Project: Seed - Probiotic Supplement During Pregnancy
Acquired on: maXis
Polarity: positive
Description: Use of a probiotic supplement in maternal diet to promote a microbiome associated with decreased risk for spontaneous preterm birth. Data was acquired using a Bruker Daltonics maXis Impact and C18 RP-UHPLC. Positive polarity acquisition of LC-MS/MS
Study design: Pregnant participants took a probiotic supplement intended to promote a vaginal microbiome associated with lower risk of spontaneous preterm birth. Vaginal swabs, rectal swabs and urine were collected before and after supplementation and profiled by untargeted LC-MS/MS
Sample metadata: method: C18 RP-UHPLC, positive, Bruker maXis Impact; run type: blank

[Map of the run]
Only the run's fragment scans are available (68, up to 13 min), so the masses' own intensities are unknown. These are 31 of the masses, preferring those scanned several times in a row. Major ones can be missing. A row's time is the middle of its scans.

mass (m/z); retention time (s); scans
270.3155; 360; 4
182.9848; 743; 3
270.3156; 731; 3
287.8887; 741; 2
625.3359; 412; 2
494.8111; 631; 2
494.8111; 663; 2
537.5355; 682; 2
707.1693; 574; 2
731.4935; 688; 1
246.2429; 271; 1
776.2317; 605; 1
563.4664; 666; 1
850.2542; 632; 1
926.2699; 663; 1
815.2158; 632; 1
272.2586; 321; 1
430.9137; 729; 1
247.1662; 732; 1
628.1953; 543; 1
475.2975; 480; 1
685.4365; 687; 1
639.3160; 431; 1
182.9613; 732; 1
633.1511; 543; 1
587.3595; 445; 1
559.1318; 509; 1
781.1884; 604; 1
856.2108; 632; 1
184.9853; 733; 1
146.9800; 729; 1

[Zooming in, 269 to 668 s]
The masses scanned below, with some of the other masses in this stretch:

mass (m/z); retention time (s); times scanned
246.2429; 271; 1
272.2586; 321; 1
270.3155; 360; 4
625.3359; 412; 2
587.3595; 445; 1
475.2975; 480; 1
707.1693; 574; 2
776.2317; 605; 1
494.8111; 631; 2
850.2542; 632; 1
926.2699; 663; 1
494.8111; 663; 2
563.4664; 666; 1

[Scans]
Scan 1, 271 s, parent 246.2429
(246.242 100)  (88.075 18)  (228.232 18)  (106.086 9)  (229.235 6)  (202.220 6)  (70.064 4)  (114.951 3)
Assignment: The ion is C14H32NO2+.
Assigned peaks:
- 246.242 C14H32NO2+ precursor
- 228.232 C14H30NO+ (loss of H2O)

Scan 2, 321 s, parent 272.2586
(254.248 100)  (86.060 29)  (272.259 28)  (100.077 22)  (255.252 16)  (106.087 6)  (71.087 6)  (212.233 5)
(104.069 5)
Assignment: C16H34NO2+; most likely C16H33NO2 as [M+H]+. No structure assigned.
Assigned peaks:
- 272.259 C16H34NO2+ precursor
- 254.248 C16H32NO+ (loss of H2O)
- 106.087 C4H12NO2+ (loss of C12H22)
- 104.069 C4H10NO2+ (loss of C12H24)
- 100.077 C5H10NO+ (loss of C11H24O)
- 86.060 C4H8NO+ (loss of C12H26O)
- 71.087 C5H11+
Ranked candidates for C16H33NO2 [M+H]+:
- 11% CCCCCCCCCCCCN1CCOC(O)C1 (in silico)
- 89% none of these

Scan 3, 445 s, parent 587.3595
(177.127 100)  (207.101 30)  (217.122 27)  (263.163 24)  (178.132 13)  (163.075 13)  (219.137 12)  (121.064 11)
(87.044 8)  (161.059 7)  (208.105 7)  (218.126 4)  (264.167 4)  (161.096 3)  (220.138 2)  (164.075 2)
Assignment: Level 3: C34H50O8 | [M+H]+ | Cc1cc(CCC(=O)OCCOCCOCCOC(=O)CCc2cc(C)c(O)c(C(C)(C)C)c2)cc(C(C)(C)C)c1O or isomer.
Assigned peaks:
- 263.163 C16H23O3+
- 219.137 C14H19O2+
- 207.101 C12H15O3+
- 177.127 C12H17O+
- 163.075 C10H11O2+
- 121.064 C8H9O+
- 87.044 C4H7O2+

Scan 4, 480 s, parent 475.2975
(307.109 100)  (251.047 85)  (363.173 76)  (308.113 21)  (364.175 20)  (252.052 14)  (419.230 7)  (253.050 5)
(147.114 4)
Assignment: C28H44O4P+; most likely C28H43O4P as [M+H]+. No structure assigned.
Assigned peaks:
- 363.173 C20H28O4P+ (loss of C8H16)
- 307.109 C16H20O4P+ (loss of C12H24)
- 251.047 C12H12O4P+

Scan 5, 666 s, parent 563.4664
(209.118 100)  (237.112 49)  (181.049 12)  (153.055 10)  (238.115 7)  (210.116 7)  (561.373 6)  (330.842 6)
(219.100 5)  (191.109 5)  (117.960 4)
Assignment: C35H63O5+; most likely C35H62O5 as [M+H]+. No structure assigned.
Assigned peaks:
- 237.112 C13H17O4+
- 219.100 C13H15O3+
- 209.118 C12H17O3+
- 191.109 C12H15O2+
- 181.049 C9H9O4+
- 153.055 C8H9O3+

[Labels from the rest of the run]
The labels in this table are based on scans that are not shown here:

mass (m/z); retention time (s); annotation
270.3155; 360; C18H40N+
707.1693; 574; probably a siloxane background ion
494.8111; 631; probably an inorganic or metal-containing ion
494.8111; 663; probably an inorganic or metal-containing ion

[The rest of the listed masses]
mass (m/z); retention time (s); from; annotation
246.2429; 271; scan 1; C14H32NO2+
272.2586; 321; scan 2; probably C16H33NO2 [M+H]+
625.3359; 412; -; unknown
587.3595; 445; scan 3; tentatively Cc1cc(CCC(=O)OCCOCCOCCOC(=O)CCc2cc(C)c(O)c(C(C)(C)C)c2)cc(C(C)(C)C)c1O or an isomer, C34H50O8 [M+H]+, usually a lab contaminant
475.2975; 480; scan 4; probably C28H43O4P [M+H]+
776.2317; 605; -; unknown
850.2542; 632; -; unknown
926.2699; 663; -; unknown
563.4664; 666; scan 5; probably C35H62O5 [M+H]+